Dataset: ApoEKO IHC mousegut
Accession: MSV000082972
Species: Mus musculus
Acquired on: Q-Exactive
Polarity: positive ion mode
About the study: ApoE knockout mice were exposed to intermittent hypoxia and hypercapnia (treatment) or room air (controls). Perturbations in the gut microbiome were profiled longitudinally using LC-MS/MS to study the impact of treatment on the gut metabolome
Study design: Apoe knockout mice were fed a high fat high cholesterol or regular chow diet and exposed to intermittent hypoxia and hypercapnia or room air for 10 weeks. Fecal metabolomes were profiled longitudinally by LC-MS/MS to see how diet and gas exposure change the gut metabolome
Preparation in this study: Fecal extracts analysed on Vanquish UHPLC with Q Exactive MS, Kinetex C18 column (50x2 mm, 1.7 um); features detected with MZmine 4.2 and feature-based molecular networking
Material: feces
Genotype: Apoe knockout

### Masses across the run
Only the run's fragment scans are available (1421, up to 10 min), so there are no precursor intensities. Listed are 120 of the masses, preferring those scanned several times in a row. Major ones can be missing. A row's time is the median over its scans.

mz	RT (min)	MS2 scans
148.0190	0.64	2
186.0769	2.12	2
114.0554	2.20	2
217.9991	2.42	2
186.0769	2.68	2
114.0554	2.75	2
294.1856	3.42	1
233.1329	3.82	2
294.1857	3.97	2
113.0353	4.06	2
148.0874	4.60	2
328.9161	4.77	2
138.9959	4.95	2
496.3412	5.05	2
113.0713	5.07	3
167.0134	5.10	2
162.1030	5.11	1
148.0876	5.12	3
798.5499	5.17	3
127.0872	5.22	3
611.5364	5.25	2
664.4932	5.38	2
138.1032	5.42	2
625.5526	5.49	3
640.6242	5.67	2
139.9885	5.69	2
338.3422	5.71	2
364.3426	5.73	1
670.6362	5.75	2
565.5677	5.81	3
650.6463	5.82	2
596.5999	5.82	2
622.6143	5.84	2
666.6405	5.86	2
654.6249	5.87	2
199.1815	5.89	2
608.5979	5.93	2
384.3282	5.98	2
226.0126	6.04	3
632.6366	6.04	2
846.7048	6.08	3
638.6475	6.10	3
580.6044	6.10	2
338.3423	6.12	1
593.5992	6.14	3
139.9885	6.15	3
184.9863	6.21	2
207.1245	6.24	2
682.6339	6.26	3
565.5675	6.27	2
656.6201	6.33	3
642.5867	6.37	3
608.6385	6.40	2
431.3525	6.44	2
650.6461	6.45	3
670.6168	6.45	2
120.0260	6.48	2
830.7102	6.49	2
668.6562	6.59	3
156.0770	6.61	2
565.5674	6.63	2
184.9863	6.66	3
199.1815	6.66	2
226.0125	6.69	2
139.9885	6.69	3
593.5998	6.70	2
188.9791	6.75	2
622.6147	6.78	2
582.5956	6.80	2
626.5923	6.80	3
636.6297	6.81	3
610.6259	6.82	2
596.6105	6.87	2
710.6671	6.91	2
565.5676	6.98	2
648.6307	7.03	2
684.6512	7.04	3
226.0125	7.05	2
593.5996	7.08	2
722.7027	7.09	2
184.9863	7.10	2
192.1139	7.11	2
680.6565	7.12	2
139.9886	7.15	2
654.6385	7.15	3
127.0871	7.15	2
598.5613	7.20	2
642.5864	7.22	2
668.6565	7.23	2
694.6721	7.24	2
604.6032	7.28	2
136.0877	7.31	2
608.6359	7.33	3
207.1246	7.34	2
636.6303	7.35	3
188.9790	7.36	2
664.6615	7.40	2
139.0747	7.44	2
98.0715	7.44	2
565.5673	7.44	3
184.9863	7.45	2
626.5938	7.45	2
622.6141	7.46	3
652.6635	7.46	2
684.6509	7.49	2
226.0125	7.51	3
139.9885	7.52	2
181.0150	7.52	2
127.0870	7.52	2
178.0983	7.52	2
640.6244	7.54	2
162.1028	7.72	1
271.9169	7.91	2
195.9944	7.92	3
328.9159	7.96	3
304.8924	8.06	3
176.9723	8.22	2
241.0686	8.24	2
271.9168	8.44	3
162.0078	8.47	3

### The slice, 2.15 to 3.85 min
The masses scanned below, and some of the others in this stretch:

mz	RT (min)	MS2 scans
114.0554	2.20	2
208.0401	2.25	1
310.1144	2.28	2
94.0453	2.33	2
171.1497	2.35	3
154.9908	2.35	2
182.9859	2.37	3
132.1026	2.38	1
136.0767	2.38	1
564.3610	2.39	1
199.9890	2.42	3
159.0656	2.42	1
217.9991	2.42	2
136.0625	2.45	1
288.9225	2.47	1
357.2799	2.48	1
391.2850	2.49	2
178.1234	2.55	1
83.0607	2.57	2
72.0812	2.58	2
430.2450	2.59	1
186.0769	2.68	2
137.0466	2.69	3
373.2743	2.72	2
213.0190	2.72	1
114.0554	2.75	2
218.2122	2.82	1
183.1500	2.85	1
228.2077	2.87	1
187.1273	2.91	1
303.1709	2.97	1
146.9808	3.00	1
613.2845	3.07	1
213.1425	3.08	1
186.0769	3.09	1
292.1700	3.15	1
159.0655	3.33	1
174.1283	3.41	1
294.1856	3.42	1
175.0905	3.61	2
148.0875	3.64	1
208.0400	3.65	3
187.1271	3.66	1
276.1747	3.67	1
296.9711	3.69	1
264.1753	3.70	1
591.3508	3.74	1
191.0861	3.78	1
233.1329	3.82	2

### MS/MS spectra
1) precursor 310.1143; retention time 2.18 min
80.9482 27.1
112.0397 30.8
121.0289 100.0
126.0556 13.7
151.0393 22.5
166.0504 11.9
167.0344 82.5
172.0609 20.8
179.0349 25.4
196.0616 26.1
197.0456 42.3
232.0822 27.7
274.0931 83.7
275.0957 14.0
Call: [M+H]+ of C11H19NO9; probably N-acetylneuraminate, CC(=O)NC1C(O)CC(O)(C(=O)O)OC1C(O)C(O)CO or a near isomer. Estimated probability 0.83. Likely class: Organooxygen compounds.
Structure candidates for C11H19NO9 [M+H]+, most likely first: N-acetylneuraminate, CC(=O)NC1C(O)CC(O)(C(=O)O)OC1C(O)C(O)CO 27% | Aceneuramic acid, CC(=O)NC(C(O)CC(=O)C(=O)O)C(O)C(O)C(O)CO 6% | CC(=O)NC1C(O)CC(O)(C(=O)O)OC(CO)C(O)C1O 5% | other 62%
Annotated peaks: 112.0397 = C5H6NO2+ | 121.0289 = C7H5O2+ | 126.0556 = C6H8NO2+ | 151.0393 = C8H7O3+ | 166.0504 = C8H8NO3+ | 167.0344 = C8H7O4+ | 172.0609 = C7H10NO4+ | 179.0349 = C9H7O4+ | 196.0616 = C9H10NO4+ | 197.0456 = C9H9O5+ | 232.0822 = C9H14NO6+ | 274.0931 = C11H16NO7+

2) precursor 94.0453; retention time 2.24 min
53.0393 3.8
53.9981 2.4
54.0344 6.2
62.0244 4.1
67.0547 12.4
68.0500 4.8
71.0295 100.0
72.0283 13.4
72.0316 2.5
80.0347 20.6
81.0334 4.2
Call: Unassigned.

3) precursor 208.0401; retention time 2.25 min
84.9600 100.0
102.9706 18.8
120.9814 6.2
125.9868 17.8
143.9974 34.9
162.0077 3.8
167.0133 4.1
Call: Likely calcium adduct ion: CaC7H10N3O2+. Estimated probability 0.80.

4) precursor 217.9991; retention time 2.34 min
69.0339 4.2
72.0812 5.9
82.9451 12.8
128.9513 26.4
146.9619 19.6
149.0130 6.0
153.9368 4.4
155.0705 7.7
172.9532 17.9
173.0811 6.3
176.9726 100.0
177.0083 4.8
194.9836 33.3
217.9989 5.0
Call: Reads as inorganic or metal-containing ion. Estimated probability 0.80.

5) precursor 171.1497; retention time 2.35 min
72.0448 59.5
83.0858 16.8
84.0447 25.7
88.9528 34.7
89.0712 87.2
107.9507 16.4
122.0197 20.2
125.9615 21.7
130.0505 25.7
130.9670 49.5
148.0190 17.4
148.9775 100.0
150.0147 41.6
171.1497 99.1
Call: The ion is C9H19N2O+. Much of the strong signal is not assigned to this ion.

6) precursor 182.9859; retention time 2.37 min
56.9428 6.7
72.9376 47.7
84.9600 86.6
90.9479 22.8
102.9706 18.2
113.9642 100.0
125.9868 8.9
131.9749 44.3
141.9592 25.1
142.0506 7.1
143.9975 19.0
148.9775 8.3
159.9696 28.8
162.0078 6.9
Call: Reads as inorganic or metal-containing ion. Estimated probability 0.80.

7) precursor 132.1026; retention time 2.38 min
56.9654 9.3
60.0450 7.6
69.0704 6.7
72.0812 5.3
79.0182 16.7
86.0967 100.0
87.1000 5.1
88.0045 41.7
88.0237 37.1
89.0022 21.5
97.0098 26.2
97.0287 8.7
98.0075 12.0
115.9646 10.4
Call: Ion C6H14NO2+, likely [M+H]+ of C6H13NO2; structure open. Much of the strong signal is not assigned to this ion.

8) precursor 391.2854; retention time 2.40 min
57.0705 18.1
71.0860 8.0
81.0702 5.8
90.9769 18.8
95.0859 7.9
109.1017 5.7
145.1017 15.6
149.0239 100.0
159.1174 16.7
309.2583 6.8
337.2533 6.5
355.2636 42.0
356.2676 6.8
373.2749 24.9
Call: The ion is C24H39O4+. Estimated probability 1.00. Likely class: Steroids and steroid derivatives.
Annotated peaks: 57.0705 = C4H9+ | 71.0860 = C5H11+ | 81.0702 = C6H9+ | 95.0859 = C7H11+ | 109.1017 = C8H13+ | 145.1017 = C11H13+ | 149.0239 = C8H5O3+ | 159.1174 = C12H15+ | 309.2583 = C23H33+ | 337.2533 = C24H33O+ | 355.2636 = C24H35O2+ | 373.2749 = C24H37O3+

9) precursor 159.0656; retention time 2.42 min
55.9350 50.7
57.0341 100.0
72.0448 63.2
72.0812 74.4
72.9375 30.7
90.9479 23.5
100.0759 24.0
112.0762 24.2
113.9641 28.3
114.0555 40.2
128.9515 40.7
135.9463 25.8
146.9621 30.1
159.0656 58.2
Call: By mass alone: 114.0555 C5H8NO2+, 57.0341 C3H5O+.

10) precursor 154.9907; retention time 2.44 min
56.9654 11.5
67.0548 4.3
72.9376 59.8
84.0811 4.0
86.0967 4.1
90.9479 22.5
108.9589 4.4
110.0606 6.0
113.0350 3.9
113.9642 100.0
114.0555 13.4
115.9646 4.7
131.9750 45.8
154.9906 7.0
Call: Reads as inorganic or metal-containing ion. Estimated probability 0.80.

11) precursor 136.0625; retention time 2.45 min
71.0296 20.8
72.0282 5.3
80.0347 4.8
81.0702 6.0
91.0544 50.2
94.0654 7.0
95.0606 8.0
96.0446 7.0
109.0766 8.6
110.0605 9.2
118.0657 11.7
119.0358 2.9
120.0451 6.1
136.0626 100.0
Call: Tentative composition C5H6N5+.

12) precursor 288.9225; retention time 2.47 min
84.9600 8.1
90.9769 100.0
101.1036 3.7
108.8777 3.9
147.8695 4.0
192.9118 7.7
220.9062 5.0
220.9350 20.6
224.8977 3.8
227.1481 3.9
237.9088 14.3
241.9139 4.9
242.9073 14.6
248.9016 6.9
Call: Reads as inorganic or metal-containing ion. Estimated probability 0.80.

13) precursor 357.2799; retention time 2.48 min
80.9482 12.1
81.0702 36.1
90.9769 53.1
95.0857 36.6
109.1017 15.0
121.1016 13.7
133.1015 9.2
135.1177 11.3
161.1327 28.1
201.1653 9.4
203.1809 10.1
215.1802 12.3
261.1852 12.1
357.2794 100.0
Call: Tentative composition C24H37O2+. Estimated probability 0.88. Likely class: Steroids and steroid derivatives.
Annotated peaks: 81.0702 = C6H9+ | 95.0857 = C7H11+ | 109.1017 = C8H13+ | 121.1016 = C9H13+ | 133.1015 = C10H13+ | 135.1177 = C10H15+ | 161.1327 = C12H17+ | 201.1653 = C15H21+ | 203.1809 = C15H23+ | 215.1802 = C16H23+ | 261.1852 = C17H25O2+ | 357.2794 = C24H37O2+ (precursor)

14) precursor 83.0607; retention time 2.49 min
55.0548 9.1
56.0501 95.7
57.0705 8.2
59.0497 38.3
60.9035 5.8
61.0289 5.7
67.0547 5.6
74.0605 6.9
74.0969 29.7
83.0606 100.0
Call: Tentatively Fomepizole, Cc1cn[nH]c1 (C4H6N2, [M+H]+). Estimated probability 0.63. Likely class: Azoles.
Structure candidates for C4H6N2 [M+H]+, most likely first: Fomepizole, Cc1cn[nH]c1 63% | 4-methylimidazole, Cc1cnc[nH]1 6% | other 31%
Annotated peaks: 56.0501 = C3H6N+ | 83.0606 = C4H7N2+ (precursor)

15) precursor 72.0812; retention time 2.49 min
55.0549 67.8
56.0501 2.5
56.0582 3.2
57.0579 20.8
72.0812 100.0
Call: Tentative composition C4H10N+. Estimated probability 0.87.
Annotated peaks: 55.0549 = C4H7+ | 72.0812 = C4H10N+ (precursor)

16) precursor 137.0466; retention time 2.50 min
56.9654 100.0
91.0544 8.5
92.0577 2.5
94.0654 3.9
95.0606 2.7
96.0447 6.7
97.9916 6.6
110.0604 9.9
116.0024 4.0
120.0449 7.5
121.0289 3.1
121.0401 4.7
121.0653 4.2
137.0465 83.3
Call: Tentative composition C5H5N4O+. This scan alone may not settle the call. Much of the strong signal is not assigned to this ion.

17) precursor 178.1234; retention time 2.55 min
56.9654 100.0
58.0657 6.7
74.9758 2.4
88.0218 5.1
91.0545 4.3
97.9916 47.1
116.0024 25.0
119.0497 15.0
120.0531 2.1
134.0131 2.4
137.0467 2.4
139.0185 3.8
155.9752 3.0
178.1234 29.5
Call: Tentative composition C11H16NO+. This spectrum alone may not be enough to confirm it. Much of the strong signal is not assigned to this ion.

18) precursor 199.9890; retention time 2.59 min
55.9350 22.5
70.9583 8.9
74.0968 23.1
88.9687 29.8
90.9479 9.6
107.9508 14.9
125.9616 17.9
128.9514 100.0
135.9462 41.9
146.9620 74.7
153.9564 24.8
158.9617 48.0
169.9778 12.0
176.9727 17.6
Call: Reads as inorganic or metal-containing ion. Estimated probability 0.80.

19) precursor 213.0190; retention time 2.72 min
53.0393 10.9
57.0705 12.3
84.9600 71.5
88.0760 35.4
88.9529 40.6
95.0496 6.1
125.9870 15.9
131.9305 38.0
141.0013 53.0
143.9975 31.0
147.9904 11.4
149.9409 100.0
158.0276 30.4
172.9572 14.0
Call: Reads as inorganic or metal-containing ion. Estimated probability 0.80.

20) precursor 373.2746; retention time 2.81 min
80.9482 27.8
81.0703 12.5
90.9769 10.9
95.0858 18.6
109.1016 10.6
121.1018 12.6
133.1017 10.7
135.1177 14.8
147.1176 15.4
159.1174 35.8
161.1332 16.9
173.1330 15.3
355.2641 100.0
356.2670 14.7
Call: The ion is C24H37O3+. Estimated probability 0.99. Likely class: Steroids and steroid derivatives.
Annotated peaks: 81.0703 = C6H9+ | 95.0858 = C7H11+ | 109.1016 = C8H13+ | 121.1018 = C9H13+ | 133.1017 = C10H13+ | 135.1177 = C10H15+ | 147.1176 = C11H15+ | 159.1174 = C12H15+ | 161.1332 = C12H17+ | 173.1330 = C13H17+ | 355.2641 = C24H35O2+

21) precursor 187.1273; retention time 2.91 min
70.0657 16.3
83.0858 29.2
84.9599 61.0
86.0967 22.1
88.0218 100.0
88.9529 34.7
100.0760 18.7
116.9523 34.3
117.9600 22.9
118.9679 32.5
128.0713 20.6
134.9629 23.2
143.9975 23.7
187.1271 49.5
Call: Tentative composition C9H19N2S+. This spectrum alone may not be enough to confirm it. Much of the strong signal is not assigned to this ion.

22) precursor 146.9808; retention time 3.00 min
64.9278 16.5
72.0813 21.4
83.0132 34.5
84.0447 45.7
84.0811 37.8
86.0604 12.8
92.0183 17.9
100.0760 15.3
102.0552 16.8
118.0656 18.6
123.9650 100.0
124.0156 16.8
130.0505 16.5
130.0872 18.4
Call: No annotation.

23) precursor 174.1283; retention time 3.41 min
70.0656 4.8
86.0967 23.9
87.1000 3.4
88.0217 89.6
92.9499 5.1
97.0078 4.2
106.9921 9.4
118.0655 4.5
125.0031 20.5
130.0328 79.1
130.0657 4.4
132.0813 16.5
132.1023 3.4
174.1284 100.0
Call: Tentative composition C12H16N+. This spectrum alone may not be enough to confirm it. Much of the strong signal is not assigned to this ion.

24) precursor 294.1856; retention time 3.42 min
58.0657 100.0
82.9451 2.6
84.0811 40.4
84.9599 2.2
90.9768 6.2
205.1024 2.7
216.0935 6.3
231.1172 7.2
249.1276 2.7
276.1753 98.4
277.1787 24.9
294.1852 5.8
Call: Tentatively E-10-Hydroxyamitriptyline, CN(C)CCC=C1c2ccccc2CC(O)c2ccccc21 (C20H23NO, [M+H]+). Estimated probability 0.70. Likely class: Dibenzocycloheptenes.
Structure candidates for C20H23NO [M+H]+, most likely first: E-10-Hydroxyamitriptyline, CN(C)CCC=C1c2ccccc2CC(O)c2ccccc21 70% | CN(C)CCCC1(O)c2ccccc2C=Cc2ccccc21 7% | other 23%
Annotated peaks: 58.0657 = C3H8N+ | 84.0811 = C5H10N+ | 231.1172 = C18H15+ | 276.1753 = C20H22N+ | 294.1852 = C20H24NO+ (precursor)

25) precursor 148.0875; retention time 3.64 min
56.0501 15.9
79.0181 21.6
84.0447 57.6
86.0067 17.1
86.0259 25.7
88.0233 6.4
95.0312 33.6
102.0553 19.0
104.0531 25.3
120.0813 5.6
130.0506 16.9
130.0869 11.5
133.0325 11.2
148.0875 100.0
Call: Tentative composition C8H10N3+. This spectrum alone may not be enough to confirm it. Much of the strong signal is not assigned to this ion.

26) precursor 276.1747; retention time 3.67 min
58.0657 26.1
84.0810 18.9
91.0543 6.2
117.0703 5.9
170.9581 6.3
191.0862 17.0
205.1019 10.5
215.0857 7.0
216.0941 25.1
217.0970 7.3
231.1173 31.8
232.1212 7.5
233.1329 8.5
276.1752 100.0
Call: Likely cyclobenzaprine, CN(C)CCC=C1c2ccccc2C=Cc2ccccc21 (C20H21N, [M+H]+). Estimated probability 0.72. Likely class: Dibenzocycloheptenes.
Structure candidates for C20H21N [M+H]+, most likely first: cyclobenzaprine, CN(C)CCC=C1c2ccccc2C=Cc2ccccc21 72% | other 28%
Annotated peaks: 58.0657 = C3H8N+ dimethyliminium | 84.0810 = C5H10N+ | 91.0543 = C7H7+ benzyl/tropylium | 117.0703 = C9H9+ | 191.0862 = C15H11+ | 205.1019 = C16H13+ from *C=C1c2ccccc2C=Cc2ccccc21 | 216.0941 = C17H12+• | 231.1173 = C18H15+ | 233.1329 = C18H17+ | 276.1752 = C20H22N+ (precursor)

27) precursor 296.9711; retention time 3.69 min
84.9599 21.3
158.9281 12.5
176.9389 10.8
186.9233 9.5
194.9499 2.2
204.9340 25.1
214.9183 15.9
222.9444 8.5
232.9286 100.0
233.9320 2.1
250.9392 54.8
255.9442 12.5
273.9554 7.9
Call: Reads as inorganic or metal-containing ion. Estimated probability 0.80.

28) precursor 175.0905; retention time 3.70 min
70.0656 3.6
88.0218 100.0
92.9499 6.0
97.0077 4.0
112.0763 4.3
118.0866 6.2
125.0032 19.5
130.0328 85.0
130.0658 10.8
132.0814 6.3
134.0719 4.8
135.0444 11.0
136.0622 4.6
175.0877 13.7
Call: Mass differences fit C2H7N to 130.0328. Formula candidates: C7H15N2OS+, score 0.10.

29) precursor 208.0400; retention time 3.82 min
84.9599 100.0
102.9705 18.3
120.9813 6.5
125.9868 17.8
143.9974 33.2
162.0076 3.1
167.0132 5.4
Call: Likely calcium adduct ion: CaC7H10N3O2+. Estimated probability 0.80.

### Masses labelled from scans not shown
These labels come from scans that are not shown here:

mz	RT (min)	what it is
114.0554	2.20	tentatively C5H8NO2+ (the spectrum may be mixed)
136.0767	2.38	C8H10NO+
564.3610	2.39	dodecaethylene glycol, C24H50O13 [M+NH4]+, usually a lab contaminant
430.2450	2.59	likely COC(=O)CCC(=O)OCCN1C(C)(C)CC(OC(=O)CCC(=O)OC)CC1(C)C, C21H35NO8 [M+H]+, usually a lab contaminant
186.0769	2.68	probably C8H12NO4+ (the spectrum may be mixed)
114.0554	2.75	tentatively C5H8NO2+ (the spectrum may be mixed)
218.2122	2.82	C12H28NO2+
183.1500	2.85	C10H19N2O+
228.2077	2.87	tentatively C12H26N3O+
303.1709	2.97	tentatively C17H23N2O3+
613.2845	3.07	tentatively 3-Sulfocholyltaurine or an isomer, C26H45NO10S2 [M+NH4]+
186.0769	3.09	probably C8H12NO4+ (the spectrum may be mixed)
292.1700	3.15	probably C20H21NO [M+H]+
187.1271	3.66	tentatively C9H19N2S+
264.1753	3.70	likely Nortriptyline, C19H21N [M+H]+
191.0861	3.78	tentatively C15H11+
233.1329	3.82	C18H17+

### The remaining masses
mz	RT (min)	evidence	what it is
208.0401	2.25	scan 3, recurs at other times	probably a calcium adduct ion (perhaps background, or a peak's tail)
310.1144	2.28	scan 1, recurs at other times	likely N-acetylneuraminate or an isomer, C11H19NO9 [M+H]+ (perhaps background, or a peak's tail)
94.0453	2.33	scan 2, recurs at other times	unknown (perhaps background, or a peak's tail)
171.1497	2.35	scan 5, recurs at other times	probably C9H19N2O+ (the spectrum may be mixed) (perhaps background, or a peak's tail)
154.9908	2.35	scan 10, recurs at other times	probably an inorganic or metal-containing ion (perhaps background, or a peak's tail)
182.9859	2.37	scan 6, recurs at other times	probably an inorganic or metal-containing ion (perhaps background, or a peak's tail)
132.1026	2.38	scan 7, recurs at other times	probably C6H13NO2 [M+H]+ (the spectrum may be mixed) (perhaps background, or a peak's tail)
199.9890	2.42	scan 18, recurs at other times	probably an inorganic or metal-containing ion (perhaps background, or a peak's tail)
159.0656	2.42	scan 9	unknown
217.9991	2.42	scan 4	probably an inorganic or metal-containing ion
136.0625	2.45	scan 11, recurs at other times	tentatively C5H6N5+ (perhaps background, or a peak's tail)
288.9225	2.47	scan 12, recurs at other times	probably an inorganic or metal-containing ion (perhaps background, or a peak's tail)
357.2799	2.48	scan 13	tentatively C24H37O2+
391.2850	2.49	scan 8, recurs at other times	C24H39O4+ (perhaps background, or a peak's tail)
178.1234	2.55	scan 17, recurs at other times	tentatively C11H16NO+ (the spectrum may be mixed) (perhaps background, or a peak's tail)
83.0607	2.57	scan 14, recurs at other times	tentatively Fomepizole, C4H6N2 [M+H]+ (perhaps background, or a peak's tail)
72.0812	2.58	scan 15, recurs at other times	tentatively C4H10N+ (perhaps background, or a peak's tail)
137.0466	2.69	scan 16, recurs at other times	tentatively C5H5N4O+ (the spectrum may be mixed) (perhaps background, or a peak's tail)
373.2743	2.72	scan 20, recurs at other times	C24H37O3+ (perhaps background, or a peak's tail)
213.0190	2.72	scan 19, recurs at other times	probably an inorganic or metal-containing ion (perhaps background, or a peak's tail)
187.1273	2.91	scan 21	tentatively C9H19N2S+ (the spectrum may be mixed)
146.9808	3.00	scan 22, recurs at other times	unknown (perhaps background, or a peak's tail)
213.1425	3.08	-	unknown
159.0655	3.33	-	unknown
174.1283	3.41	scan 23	tentatively C12H16N+ (the spectrum may be mixed)
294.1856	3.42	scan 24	tentatively E-10-Hydroxyamitriptyline, C20H23NO [M+H]+
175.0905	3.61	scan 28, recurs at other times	unknown (perhaps background, or a peak's tail)
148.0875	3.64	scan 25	tentatively C8H10N3+ (the spectrum may be mixed)
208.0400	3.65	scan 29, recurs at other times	probably a calcium adduct ion (perhaps background, or a peak's tail)
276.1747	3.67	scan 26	likely cyclobenzaprine, C20H21N [M+H]+
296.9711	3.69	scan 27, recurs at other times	probably an inorganic or metal-containing ion (perhaps background, or a peak's tail)
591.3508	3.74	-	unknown